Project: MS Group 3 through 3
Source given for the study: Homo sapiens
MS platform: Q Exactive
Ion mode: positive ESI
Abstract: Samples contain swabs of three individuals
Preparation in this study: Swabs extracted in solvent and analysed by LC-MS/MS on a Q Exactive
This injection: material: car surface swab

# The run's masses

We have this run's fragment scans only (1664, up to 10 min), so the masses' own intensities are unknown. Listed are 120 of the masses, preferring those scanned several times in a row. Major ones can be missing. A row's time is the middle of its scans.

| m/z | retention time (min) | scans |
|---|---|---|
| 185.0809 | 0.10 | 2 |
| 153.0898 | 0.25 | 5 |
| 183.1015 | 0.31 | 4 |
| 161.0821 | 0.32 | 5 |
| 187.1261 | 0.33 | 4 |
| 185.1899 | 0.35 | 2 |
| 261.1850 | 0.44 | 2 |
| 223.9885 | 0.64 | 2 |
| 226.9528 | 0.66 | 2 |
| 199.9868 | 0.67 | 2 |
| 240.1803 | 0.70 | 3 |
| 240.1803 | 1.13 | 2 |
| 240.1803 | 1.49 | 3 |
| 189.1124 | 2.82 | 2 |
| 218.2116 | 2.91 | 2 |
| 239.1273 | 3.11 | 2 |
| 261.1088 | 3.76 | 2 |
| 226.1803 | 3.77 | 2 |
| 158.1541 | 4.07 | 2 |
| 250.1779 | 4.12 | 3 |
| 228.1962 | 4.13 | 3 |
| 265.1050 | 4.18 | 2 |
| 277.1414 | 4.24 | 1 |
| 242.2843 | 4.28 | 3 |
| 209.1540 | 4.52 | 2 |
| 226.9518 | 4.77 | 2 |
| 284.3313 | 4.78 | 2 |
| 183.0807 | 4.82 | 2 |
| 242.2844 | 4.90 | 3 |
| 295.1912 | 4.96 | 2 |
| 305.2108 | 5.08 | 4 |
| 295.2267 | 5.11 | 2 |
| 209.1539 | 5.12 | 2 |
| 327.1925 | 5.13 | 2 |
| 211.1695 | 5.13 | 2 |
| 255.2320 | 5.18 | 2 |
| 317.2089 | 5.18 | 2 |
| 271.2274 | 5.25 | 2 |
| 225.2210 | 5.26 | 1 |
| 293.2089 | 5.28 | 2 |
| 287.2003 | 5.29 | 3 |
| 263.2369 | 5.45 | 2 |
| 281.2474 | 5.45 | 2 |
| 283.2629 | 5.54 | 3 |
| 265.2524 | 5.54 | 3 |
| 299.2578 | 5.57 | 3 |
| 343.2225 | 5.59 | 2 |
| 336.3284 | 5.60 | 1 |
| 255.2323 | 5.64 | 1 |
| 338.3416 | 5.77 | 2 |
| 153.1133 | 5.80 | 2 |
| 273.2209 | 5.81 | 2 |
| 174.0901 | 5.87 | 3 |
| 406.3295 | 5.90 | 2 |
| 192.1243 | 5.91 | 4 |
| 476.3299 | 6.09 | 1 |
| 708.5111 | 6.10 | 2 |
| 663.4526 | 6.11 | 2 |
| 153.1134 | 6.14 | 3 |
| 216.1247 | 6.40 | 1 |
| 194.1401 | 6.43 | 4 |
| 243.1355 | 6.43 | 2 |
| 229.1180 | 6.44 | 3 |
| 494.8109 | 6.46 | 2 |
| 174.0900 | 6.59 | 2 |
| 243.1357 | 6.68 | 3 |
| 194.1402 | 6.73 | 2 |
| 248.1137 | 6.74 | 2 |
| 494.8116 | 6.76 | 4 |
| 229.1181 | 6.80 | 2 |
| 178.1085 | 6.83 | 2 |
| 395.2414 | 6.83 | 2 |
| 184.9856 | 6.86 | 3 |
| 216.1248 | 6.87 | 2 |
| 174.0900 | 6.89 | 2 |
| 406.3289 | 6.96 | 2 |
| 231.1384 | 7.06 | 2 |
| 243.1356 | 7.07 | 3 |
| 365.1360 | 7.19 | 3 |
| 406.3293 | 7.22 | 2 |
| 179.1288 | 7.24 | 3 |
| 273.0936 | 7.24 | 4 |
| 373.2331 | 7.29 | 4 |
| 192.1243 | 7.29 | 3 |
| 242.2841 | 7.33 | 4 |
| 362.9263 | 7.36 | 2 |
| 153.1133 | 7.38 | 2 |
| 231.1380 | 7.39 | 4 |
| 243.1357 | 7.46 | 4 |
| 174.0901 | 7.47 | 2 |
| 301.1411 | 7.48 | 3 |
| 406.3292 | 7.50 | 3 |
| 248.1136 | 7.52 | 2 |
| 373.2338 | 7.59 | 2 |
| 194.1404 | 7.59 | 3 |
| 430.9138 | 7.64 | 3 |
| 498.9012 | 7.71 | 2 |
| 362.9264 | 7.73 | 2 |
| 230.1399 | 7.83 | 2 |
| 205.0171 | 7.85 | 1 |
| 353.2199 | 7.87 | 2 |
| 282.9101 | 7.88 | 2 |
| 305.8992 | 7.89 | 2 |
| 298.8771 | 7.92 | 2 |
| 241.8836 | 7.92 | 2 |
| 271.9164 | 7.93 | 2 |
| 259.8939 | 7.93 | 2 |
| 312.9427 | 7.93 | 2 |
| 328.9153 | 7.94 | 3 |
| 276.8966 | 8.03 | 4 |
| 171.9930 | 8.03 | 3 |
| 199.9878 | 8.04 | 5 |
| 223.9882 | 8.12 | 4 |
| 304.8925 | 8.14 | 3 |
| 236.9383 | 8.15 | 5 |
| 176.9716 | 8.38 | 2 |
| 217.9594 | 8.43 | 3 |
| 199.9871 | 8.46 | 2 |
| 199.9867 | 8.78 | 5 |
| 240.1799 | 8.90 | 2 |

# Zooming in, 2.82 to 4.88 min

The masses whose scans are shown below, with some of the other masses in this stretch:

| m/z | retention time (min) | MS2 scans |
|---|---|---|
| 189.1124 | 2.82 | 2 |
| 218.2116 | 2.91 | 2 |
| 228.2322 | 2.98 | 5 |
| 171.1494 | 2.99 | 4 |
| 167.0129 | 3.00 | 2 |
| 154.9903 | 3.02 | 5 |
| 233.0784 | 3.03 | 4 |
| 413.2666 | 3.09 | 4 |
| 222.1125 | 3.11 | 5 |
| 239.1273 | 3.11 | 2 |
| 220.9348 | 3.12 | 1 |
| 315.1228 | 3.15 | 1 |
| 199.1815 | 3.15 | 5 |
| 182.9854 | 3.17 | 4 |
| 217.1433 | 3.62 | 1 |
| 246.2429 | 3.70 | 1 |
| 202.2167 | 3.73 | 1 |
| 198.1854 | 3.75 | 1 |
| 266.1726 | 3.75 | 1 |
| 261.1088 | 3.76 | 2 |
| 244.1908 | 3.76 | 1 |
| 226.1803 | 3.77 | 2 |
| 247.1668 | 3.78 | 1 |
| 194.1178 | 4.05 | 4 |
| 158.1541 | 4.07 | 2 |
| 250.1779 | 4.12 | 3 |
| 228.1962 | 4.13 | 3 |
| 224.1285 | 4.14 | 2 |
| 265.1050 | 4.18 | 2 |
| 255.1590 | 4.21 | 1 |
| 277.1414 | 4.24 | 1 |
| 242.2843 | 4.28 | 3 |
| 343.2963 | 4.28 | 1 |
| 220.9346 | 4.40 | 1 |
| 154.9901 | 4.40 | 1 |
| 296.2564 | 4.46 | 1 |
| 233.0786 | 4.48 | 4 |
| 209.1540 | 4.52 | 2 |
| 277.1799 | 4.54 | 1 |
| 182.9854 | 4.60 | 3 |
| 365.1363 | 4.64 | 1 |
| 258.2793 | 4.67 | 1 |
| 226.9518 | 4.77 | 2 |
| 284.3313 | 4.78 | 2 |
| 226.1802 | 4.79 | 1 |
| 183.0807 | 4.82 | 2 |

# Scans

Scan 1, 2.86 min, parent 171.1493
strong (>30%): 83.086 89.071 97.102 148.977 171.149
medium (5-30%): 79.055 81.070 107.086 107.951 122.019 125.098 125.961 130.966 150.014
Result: Likely formula C9H18N2O ([M+H]+, ion C9H19N2O+). Estimated probability 0.90.
Assigned peaks:
  79.055 = C6H7+
  81.070 = C6H9+ (loss of C3H10N2O)
  83.086 = C6H11+ (loss of C3H8N2O)
  89.071 = C3H9N2O+ (loss of C6H10)
  97.102 = C7H13+ (loss of C2H6N2O)
  107.086 = C8H11+
  171.149 = C9H19N2O+ precursor

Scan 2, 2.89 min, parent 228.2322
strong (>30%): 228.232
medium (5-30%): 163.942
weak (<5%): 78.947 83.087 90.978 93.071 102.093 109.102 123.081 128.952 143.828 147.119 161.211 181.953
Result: Ion formula C14H30NO+; adduct and structure open. A better scan would help confirm this.

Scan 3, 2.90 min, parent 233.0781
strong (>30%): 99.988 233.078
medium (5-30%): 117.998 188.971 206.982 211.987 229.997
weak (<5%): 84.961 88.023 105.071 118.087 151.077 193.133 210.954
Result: Ion formula C11H14NaO4+; adduct and structure open. Another ion of the same compound would help confirm this.

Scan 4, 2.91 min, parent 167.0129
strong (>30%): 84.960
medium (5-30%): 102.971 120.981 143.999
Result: Likely inorganic or metal-containing ion. Estimated probability 0.80.

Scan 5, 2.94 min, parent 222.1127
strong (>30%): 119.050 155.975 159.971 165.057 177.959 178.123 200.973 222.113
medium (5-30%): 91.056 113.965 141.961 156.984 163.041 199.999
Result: Ion formula C12H16NO3+; adduct and structure open. Some main peaks are unassigned, so the spectrum may be mixed.

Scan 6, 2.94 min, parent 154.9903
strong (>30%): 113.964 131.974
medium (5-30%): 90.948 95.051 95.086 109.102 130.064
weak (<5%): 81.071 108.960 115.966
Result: Reads as iron adduct ion (FeC4H7N2O+). Estimated probability 0.92.

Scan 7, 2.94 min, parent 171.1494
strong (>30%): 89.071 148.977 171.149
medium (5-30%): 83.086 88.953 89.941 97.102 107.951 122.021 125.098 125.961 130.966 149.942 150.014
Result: Likely formula C9H18N2O ([M+H]+, ion C9H19N2O+).

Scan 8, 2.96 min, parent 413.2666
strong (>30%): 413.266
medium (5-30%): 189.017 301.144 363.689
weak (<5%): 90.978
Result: Ion formula C24H38NaO4+; adduct and structure open.

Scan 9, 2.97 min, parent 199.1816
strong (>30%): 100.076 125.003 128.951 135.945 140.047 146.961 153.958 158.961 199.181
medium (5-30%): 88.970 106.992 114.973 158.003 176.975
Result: Tentative composition C11H23N2O+. This spectrum alone may not be enough to confirm it. Some main peaks are unassigned, so the spectrum may be mixed.

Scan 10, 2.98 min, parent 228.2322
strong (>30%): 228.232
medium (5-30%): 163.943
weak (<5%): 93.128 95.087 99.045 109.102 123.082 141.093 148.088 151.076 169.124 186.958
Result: Tentative composition C14H30NO+. A better scan would help confirm this.

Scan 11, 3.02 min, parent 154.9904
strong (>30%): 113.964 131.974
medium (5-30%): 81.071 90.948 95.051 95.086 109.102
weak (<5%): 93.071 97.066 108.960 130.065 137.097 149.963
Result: Reads as iron adduct ion (FeC4H7N2O+). Estimated probability 0.92.

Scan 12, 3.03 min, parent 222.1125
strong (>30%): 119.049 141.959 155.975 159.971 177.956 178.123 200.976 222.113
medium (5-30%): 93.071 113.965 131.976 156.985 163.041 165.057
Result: Ion formula C12H16NO3+; adduct and structure open. Some main peaks are unassigned, so the spectrum may be mixed.

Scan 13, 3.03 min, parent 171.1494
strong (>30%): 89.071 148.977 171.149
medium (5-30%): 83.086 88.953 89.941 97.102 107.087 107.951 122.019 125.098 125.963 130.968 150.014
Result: Tentative composition C9H19N2O+.

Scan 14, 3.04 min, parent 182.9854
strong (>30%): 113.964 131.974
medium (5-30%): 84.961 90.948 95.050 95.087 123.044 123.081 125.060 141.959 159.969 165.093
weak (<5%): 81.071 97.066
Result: Unknown.

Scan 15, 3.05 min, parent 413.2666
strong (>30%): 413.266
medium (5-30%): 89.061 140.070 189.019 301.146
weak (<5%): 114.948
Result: Ion formula C24H38NaO4+; adduct and structure open.

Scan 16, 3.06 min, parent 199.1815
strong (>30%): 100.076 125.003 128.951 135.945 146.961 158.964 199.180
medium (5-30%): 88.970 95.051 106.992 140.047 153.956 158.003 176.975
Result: Tentative composition C11H23N2O+. This spectrum alone may not be enough to confirm it. Some main peaks are unassigned, so the spectrum may be mixed.

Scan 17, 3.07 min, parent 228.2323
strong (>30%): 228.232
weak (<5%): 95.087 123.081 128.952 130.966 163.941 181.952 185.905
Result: Tentative composition C14H30NO+.

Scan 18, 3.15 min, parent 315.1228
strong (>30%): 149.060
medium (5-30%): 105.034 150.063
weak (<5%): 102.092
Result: [M+H]+ of C18H18O5; probably Diethylene glycol dibenzoate, O=C(OCCOCCOC(=O)c1ccccc1)c1ccccc1 or a near isomer. Estimated probability 0.89.
Candidates for C18H18O5 [M+H]+, with the chance of each:
  0.42 Diethylene glycol dibenzoate, O=C(OCCOCCOC(=O)c1ccccc1)c1ccccc1
  0.58 other
Assigned peaks:
  105.034 = C7H5O+
  149.060 = C9H9O2+

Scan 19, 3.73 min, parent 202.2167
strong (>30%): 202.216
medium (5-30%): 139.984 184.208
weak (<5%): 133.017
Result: Tentative composition C12H28NO+.

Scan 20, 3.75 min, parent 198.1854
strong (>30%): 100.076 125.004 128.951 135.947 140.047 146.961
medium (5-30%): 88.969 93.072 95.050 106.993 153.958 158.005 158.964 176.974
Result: Ion formula C12H24NO+; adduct and structure open. A better scan would help confirm this. Some main peaks are unassigned, so the spectrum may be mixed.

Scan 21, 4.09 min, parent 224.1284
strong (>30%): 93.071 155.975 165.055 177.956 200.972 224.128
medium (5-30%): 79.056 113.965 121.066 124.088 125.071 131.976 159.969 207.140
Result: Tentative composition C12H18NO3+. This spectrum alone may not be enough to confirm it. Some main peaks are unassigned, so the spectrum may be mixed.

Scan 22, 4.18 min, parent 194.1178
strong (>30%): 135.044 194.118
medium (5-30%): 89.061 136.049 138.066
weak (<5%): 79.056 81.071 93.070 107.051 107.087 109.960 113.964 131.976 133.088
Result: Tentative composition C11H16NO2+. This spectrum alone may not be enough to confirm it. Estimated probability 0.84.
Assigned peaks:
  81.071 = C6H9+
  93.070 = C7H9+
  135.044 = C8H7O2+ (loss of C3H9N)
  194.118 = C11H16NO2+ precursor

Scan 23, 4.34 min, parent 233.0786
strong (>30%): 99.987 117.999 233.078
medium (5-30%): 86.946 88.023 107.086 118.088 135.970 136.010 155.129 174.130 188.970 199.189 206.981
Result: Small ions: 107.086 C8H11+.

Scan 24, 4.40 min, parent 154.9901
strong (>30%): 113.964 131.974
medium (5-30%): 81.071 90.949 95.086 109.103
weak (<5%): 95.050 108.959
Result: Reads as iron adduct ion (FeC4H7N2O+). Estimated probability 0.92.

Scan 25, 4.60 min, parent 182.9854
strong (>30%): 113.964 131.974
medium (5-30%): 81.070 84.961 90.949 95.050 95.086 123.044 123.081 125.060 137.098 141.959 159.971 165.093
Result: Likely inorganic or metal-containing ion. Estimated probability 0.80.

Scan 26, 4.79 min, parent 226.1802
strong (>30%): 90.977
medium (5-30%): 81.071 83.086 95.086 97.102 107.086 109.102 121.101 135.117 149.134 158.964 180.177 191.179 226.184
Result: Tentative composition C13H24NO2+. This spectrum alone may not be enough to confirm it. Some main peaks are unassigned, so the spectrum may be mixed.

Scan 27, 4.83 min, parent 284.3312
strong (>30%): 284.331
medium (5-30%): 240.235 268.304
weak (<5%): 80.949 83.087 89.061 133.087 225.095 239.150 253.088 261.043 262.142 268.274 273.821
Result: Tentative composition C19H42N+. This spectrum alone may not be enough to confirm it.

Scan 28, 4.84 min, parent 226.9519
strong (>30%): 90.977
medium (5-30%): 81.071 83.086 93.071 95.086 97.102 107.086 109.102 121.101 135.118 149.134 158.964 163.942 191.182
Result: Likely salt cluster ion. Estimated probability 0.94.

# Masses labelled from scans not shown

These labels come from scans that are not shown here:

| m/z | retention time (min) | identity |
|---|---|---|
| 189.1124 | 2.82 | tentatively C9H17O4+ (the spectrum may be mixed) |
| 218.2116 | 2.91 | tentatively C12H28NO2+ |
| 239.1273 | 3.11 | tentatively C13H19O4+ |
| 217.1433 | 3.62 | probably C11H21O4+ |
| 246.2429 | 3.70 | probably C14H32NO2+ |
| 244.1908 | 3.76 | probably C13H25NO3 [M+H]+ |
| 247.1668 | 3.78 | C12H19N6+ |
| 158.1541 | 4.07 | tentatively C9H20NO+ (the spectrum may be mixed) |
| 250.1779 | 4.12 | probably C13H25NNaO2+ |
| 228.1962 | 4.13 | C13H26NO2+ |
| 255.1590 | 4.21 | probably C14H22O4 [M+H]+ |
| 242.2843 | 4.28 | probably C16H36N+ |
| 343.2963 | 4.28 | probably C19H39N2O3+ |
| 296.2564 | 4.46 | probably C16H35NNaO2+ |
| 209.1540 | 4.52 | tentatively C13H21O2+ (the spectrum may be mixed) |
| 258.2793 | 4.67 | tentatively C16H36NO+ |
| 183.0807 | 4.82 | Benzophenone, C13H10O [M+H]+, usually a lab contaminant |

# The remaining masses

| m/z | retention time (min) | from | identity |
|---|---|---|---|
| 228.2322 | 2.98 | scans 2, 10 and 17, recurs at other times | probably C14H30NO+ (perhaps background, or a peak's tail) |
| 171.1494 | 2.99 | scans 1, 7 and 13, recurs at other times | probably C9H18N2O [M+H]+ (perhaps background, or a peak's tail) |
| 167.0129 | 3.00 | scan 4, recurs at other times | probably an inorganic or metal-containing ion (perhaps background, or a peak's tail) |
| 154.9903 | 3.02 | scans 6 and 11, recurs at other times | probably an iron adduct ion (perhaps background, or a peak's tail) |
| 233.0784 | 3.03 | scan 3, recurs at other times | probably C11H14NaO4+ (perhaps background, or a peak's tail) |
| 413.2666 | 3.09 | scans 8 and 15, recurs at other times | probably C24H38NaO4+ (perhaps background, or a peak's tail) |
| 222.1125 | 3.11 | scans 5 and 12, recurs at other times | probably C12H16NO3+ (the spectrum may be mixed) (perhaps background, or a peak's tail) |
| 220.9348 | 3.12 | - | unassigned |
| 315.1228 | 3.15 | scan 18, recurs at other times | likely Diethylene glycol dibenzoate or an isomer, C18H18O5 [M+H]+, usually a lab contaminant (perhaps background, or a peak's tail) |
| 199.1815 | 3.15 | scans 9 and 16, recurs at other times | tentatively C11H23N2O+ (the spectrum may be mixed) (perhaps background, or a peak's tail) |
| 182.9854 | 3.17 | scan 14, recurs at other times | unassigned (perhaps background, or a peak's tail) |
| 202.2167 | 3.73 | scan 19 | tentatively C12H28NO+ |
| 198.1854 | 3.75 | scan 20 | probably C12H24NO+ (the spectrum may be mixed) |
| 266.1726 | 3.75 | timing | probably [M+Na]+ of the molecule that gives 244.1908 (C13H25NO3) |
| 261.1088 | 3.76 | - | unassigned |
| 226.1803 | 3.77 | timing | probably [M+H-H2O]+ of the molecule that gives 244.1908 (C13H25NO3) |
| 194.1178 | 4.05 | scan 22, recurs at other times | tentatively C11H16NO2+ (perhaps background, or a peak's tail) |
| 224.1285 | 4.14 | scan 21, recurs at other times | tentatively C12H18NO3+ (the spectrum may be mixed) (perhaps background, or a peak's tail) |
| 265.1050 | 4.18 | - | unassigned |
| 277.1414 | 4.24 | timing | probably [M+Na]+ of the molecule that gives 255.1590 (C14H22O4) |
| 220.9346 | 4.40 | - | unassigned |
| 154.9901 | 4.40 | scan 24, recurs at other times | probably an iron adduct ion (perhaps background, or a peak's tail) |
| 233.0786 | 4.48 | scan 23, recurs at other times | unassigned (perhaps background, or a peak's tail) |
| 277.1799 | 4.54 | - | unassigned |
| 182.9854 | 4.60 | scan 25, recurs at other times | probably an inorganic or metal-containing ion (perhaps background, or a peak's tail) |
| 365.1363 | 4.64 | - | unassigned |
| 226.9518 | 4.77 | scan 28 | probably a salt cluster ion |
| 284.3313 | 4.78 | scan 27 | tentatively C19H42N+ |
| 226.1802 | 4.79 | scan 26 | tentatively C13H24NO2+ (the spectrum may be mixed) |

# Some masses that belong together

- At 3.76 min, 3 masses probably come from one molecule, C13H25NO3: 244.1908 [M+H]+, 266.1726 [M+Na]+ and 226.1803 [M+H-H2O]+.
- At 4.21 min, 2 masses probably come from one molecule, C14H22O4: 255.1590 [M+H]+ and 277.1414 [M+Na]+.